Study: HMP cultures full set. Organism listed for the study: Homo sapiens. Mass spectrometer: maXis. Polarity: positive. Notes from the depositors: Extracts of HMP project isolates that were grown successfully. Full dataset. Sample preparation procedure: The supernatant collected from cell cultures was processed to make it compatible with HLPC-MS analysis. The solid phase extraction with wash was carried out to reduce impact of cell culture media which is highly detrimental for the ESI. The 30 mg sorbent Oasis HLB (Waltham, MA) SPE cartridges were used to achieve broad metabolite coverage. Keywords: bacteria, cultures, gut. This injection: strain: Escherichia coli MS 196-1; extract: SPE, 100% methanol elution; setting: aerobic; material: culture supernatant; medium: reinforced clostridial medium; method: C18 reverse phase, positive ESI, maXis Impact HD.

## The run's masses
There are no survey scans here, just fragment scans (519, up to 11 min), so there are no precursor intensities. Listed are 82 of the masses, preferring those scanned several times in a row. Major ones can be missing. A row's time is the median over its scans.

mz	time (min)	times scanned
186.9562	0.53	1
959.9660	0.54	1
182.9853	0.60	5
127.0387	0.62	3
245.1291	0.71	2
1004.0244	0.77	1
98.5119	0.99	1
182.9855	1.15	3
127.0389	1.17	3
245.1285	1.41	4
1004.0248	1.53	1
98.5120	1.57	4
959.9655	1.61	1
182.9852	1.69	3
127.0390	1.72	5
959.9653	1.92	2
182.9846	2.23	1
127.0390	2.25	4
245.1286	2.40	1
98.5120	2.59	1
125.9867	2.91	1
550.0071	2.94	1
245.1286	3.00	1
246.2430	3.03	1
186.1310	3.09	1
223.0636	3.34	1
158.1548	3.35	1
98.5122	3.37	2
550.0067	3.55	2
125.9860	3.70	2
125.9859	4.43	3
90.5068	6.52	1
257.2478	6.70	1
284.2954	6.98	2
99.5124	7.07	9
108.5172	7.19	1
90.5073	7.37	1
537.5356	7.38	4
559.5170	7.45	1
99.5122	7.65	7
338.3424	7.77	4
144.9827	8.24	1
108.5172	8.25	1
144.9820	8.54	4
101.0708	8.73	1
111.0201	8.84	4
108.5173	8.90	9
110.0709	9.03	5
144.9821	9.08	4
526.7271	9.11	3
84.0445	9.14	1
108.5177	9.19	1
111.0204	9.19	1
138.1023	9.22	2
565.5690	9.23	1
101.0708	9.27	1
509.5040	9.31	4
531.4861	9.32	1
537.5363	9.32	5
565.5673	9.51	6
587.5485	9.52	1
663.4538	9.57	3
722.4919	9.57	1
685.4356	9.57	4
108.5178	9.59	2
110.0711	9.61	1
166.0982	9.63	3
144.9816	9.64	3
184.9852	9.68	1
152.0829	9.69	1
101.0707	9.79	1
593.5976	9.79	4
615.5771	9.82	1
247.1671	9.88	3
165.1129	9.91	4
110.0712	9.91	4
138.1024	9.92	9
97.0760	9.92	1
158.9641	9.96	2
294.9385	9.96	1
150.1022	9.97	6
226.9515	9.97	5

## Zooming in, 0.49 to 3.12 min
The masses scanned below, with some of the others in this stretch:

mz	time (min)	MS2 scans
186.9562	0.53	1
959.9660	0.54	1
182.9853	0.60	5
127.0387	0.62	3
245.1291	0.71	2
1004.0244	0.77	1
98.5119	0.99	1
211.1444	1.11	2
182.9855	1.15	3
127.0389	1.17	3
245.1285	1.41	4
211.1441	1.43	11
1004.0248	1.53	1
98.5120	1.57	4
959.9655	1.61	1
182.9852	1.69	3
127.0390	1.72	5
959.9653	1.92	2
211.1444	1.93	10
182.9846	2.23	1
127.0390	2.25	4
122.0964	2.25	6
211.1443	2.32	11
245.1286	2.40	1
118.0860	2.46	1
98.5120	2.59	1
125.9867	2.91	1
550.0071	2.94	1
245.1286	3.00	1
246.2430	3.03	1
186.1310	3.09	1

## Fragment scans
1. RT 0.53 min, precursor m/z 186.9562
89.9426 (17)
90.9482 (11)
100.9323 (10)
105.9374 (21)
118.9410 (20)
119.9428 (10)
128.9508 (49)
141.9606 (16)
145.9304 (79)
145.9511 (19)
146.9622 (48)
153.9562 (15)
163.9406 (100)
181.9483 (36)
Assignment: Reads as inorganic or metal-containing ion. Estimated probability 0.80.

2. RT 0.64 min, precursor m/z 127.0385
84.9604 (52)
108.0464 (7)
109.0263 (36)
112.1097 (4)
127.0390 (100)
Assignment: Tentative composition C6H7O3+. This scan alone may not settle the call.

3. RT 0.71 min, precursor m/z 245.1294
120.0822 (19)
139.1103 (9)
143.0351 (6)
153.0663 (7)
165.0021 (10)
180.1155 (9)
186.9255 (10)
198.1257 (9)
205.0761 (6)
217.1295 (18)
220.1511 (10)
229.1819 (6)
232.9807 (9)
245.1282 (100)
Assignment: Ion formula C14H17N2O2+; adduct and structure open. This scan alone may not settle the call.

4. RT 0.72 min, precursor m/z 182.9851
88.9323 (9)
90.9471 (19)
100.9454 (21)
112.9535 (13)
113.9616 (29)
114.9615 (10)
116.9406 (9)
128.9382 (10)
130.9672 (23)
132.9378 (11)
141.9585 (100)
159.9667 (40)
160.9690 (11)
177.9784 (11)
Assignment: Reads as inorganic or metal-containing ion. This scan alone may not settle the call. Estimated probability 0.78.

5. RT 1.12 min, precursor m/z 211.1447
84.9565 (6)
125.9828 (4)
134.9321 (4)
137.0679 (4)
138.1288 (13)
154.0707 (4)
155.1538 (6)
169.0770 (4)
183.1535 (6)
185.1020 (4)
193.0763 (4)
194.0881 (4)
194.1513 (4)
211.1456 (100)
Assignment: Fragments with one fitting formula: 155.1538 C9H19N2+.

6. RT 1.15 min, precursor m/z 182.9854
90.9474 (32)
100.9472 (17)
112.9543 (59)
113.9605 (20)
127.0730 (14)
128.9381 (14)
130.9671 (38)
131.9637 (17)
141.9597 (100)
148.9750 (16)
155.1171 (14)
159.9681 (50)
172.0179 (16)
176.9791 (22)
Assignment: Reads as inorganic or metal-containing ion. This scan alone may not settle the call. Estimated probability 0.78.

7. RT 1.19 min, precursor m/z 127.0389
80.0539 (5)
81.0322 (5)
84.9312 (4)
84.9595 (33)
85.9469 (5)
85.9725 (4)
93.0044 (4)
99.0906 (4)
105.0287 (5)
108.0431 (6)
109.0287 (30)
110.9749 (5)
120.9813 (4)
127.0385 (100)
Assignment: Ion formula C6H7O3+; adduct and structure open.

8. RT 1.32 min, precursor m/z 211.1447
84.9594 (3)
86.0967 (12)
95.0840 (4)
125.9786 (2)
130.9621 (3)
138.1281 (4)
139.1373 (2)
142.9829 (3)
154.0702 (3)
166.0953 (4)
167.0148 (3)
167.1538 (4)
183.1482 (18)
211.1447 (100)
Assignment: Ion formula C11H19N2O2+; adduct and structure open. Estimated probability 0.91. Likely class: Carboxylic acids and derivatives.
Candidates for C11H18N2O2 [M+H]+, with the chance of each: Cyclo(proline-leucine), CC(C)CC1NC(=O)C2CCCN2C1=O, p=30%; other, p=70%
Annotated peaks: 86.0967 C5H12N+; 95.0840 C7H11+; 138.1281 C9H16N+ (C2H3NO2 lost); 167.1538 C10H19N2+ (CO2 lost); 183.1482 C10H19N2O+ (CO lost); 211.1447 C11H19N2O2+ (precursor)

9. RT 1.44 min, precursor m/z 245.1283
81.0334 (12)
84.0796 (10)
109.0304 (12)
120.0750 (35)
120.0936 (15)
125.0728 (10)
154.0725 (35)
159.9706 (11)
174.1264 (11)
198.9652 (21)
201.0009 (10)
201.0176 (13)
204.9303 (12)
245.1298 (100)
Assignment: Ion C14H17N2O2+, likely [M+H]+ of C14H16N2O2; structure open.

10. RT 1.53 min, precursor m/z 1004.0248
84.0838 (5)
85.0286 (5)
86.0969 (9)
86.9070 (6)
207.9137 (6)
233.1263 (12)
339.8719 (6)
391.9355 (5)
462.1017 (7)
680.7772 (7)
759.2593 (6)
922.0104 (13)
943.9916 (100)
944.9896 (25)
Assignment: Fragments with one fitting formula: 86.0969 C5H12N+, 85.0286 C4H5O2+.

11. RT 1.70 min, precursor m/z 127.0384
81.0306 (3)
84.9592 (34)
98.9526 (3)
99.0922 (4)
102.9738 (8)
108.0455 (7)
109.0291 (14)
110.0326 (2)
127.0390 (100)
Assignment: Ion formula C6H7O3+; adduct and structure open. This scan alone may not settle the call.

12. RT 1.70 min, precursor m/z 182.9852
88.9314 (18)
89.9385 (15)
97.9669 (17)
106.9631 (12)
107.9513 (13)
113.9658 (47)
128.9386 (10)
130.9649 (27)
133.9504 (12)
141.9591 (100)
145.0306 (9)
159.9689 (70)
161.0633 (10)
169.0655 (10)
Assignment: Reads as inorganic or metal-containing ion. This scan alone may not settle the call. Estimated probability 0.78.

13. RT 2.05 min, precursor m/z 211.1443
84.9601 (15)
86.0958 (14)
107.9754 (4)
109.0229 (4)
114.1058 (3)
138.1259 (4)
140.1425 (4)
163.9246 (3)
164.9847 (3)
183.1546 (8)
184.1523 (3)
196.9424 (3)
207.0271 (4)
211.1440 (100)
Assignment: Tentative composition C11H19N2O2+.

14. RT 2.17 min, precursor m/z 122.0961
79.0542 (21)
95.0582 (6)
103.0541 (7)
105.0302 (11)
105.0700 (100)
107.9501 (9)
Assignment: Ion formula C8H12N+; adduct and structure open. Estimated probability 1.00. Likely class: Benzene and substituted derivatives.
Annotated peaks: 79.0542 C6H7+ (C2H5N lost); 105.0700 C8H9+ (NH3 lost)

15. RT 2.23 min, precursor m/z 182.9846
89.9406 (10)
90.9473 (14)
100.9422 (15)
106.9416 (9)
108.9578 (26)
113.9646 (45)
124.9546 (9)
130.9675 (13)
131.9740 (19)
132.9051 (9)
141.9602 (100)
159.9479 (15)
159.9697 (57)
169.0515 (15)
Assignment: Reads as inorganic or metal-containing ion. This scan alone may not settle the call. Estimated probability 0.78.

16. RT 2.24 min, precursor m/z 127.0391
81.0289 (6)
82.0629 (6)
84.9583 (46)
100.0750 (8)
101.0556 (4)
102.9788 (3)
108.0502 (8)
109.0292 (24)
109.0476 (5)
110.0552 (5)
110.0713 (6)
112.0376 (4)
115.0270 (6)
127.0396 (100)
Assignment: Tentative composition C6H7O3+.

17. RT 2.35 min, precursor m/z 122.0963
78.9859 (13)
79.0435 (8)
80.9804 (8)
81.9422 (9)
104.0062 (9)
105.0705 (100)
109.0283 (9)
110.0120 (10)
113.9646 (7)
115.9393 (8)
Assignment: Ion formula C8H12N+; adduct and structure open. This scan alone may not settle the call. Estimated probability 0.96.
Annotated peaks: 105.0705 C8H9+ (NH3 lost)

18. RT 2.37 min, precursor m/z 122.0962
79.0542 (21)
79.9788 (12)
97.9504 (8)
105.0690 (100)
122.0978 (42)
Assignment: Ion formula C8H12N+; adduct and structure open. Estimated probability 1.00.
Annotated peaks: 79.0542 C6H7+ (C2H5N lost); 105.0690 C8H9+ (NH3 lost)

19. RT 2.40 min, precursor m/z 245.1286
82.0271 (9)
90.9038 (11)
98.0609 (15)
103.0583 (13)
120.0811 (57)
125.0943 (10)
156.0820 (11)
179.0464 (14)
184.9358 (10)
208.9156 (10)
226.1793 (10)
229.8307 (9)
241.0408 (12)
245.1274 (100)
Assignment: Ion C14H17N2O2+, likely [M+H]+ of C14H16N2O2; structure open.

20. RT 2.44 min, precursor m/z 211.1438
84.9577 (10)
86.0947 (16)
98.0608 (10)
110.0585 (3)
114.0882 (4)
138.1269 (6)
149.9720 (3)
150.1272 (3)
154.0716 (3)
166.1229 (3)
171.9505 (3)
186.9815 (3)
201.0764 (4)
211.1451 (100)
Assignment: Ion C11H19N2O2+, likely [M+H]+ of C11H18N2O2; structure open.

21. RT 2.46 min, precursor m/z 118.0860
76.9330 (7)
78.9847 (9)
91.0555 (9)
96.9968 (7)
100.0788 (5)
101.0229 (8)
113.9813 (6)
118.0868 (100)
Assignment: Tentative composition C5H12NO2+.

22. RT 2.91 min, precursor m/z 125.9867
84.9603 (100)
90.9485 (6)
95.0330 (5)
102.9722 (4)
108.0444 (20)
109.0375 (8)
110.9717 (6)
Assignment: Reads as calcium adduct ion (CaC3H4NO2+). Estimated probability 0.65.

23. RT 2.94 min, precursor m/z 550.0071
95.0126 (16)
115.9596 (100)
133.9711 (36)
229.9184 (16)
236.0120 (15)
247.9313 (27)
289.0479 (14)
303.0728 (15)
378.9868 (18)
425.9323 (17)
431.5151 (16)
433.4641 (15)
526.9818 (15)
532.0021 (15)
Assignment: Fragments with one fitting formula: 95.0126 C5H3O2+.

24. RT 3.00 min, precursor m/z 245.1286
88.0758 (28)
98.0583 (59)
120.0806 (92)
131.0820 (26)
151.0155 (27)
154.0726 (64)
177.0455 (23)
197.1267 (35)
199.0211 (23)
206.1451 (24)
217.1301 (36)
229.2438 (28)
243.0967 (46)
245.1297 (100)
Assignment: Ion C14H17N2O2+, likely [M+H]+ of C14H16N2O2; structure open.

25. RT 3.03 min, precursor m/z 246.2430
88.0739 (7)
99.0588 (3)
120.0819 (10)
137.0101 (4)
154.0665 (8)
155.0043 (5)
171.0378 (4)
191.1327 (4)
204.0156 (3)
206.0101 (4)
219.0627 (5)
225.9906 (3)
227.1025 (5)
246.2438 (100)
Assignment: Tentative composition C14H32NO2+.

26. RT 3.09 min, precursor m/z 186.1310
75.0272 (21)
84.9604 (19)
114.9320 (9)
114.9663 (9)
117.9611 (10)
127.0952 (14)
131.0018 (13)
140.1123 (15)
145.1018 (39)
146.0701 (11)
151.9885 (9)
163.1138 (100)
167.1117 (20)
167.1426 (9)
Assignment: Unknown.

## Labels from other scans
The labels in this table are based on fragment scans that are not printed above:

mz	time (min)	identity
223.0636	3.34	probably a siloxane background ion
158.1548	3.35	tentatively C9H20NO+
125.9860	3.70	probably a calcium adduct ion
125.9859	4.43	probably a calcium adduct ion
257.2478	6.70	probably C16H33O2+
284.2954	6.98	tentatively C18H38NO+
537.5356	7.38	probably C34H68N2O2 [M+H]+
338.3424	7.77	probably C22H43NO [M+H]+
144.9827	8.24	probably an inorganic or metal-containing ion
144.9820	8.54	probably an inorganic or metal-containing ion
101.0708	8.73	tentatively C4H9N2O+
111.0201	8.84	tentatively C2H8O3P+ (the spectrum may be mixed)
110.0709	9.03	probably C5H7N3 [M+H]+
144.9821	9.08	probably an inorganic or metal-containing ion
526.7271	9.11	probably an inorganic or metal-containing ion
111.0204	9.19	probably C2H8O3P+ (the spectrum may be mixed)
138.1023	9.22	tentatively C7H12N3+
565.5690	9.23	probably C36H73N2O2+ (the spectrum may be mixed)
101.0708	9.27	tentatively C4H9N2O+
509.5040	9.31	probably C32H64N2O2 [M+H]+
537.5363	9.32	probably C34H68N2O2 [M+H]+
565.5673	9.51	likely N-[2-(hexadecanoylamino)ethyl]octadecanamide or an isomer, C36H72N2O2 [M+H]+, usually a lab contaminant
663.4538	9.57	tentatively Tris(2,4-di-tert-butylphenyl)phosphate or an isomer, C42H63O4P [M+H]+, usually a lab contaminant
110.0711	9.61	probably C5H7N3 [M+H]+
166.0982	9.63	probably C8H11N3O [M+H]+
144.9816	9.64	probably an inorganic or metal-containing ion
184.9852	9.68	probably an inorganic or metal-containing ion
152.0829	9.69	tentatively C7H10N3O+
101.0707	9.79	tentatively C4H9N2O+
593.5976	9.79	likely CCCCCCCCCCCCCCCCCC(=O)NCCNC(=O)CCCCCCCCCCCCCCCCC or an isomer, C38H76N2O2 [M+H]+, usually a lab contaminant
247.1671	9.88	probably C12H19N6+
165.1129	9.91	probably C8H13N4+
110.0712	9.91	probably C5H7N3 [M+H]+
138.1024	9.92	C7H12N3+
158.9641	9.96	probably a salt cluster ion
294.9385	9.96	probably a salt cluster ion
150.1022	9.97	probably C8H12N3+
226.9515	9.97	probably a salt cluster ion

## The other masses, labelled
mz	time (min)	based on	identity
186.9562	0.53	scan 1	probably an inorganic or metal-containing ion
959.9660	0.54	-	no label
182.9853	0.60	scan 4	probably an inorganic or metal-containing ion
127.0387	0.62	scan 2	tentatively C6H7O3+
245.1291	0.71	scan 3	probably C14H17N2O2+
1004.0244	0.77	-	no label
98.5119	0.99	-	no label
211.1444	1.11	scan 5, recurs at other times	no label (perhaps background, or a peak's tail)
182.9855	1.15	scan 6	probably an inorganic or metal-containing ion
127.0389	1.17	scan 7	probably C6H7O3+
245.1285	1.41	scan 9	probably C14H16N2O2 [M+H]+
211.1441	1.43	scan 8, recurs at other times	C11H19N2O2+ (perhaps background, or a peak's tail)
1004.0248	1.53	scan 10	no label
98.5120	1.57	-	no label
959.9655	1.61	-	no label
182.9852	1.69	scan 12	probably an inorganic or metal-containing ion
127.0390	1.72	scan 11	probably C6H7O3+
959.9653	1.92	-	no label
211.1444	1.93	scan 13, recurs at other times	tentatively C11H19N2O2+ (perhaps background, or a peak's tail)
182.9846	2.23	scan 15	probably an inorganic or metal-containing ion
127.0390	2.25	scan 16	tentatively C6H7O3+
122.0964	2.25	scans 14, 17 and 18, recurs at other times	C8H12N+ (perhaps background, or a peak's tail)
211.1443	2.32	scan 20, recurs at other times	probably C11H18N2O2 [M+H]+ (perhaps background, or a peak's tail)
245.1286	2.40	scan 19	probably C14H16N2O2 [M+H]+
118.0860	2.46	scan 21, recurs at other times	tentatively C5H12NO2+ (perhaps background, or a peak's tail)
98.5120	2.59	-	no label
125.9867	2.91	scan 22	probably a calcium adduct ion
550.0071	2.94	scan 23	no label
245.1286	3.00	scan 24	probably C14H16N2O2 [M+H]+
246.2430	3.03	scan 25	tentatively C14H32NO2+
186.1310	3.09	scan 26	no label
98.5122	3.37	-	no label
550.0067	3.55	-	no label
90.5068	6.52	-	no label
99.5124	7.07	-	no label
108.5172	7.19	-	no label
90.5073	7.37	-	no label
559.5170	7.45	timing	probably [M+Na]+ of the molecule that gives 537.5356 (C34H68N2O2)
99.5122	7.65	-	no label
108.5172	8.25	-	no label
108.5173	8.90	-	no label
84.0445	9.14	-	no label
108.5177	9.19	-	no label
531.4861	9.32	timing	probably [M+Na]+ of the molecule that gives 509.5040 (C32H64N2O2)
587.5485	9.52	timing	probably [M+Na]+ of the molecule that gives 565.5673 (likely N-[2-(hexadecanoylamino)ethyl]octadecanamide or an isomer), usually a lab contaminant
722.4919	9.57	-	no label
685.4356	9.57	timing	probably [M+Na]+ of the molecule that gives 663.4538 (tentatively Tris(2,4-di-tert-butylphenyl)phosphate or an isomer), usually a lab contaminant
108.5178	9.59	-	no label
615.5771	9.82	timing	probably [M+Na]+ of the molecule that gives 593.5976 (C38H76N2O2), usually a lab contaminant
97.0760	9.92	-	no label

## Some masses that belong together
- At 7.38 min, 2 masses probably come from one molecule, C34H68N2O2: 537.5356 [M+H]+ and 559.5170 [M+Na]+.
- At 9.31 min, 2 masses probably come from one molecule, C32H64N2O2: 509.5040 [M+H]+ and 531.4861 [M+Na]+.
- At 9.51 min, 2 masses probably come from one molecule, likely N-[2-(hexadecanoylamino)ethyl]octadecanamide or an isomer (C36H72N2O2), usually a lab contaminant: 565.5673 [M+H]+ and 587.5485 [M+Na]+.
- At 9.57 min, 2 masses probably come from one molecule, tentatively Tris(2,4-di-tert-butylphenyl)phosphate or an isomer (C42H63O4P), usually a lab contaminant: 663.4538 [M+H]+ and 685.4356 [M+Na]+.
- At 9.79 min, 2 masses probably come from one molecule, likely CCCCCCCCCCCCCCCCCC(=O)NCCNC(=O)CCCCCCCCCCCCCCCCC or an isomer (C38H76N2O2), usually a lab contaminant: 593.5976 [M+H]+ and 615.5771 [M+Na]+.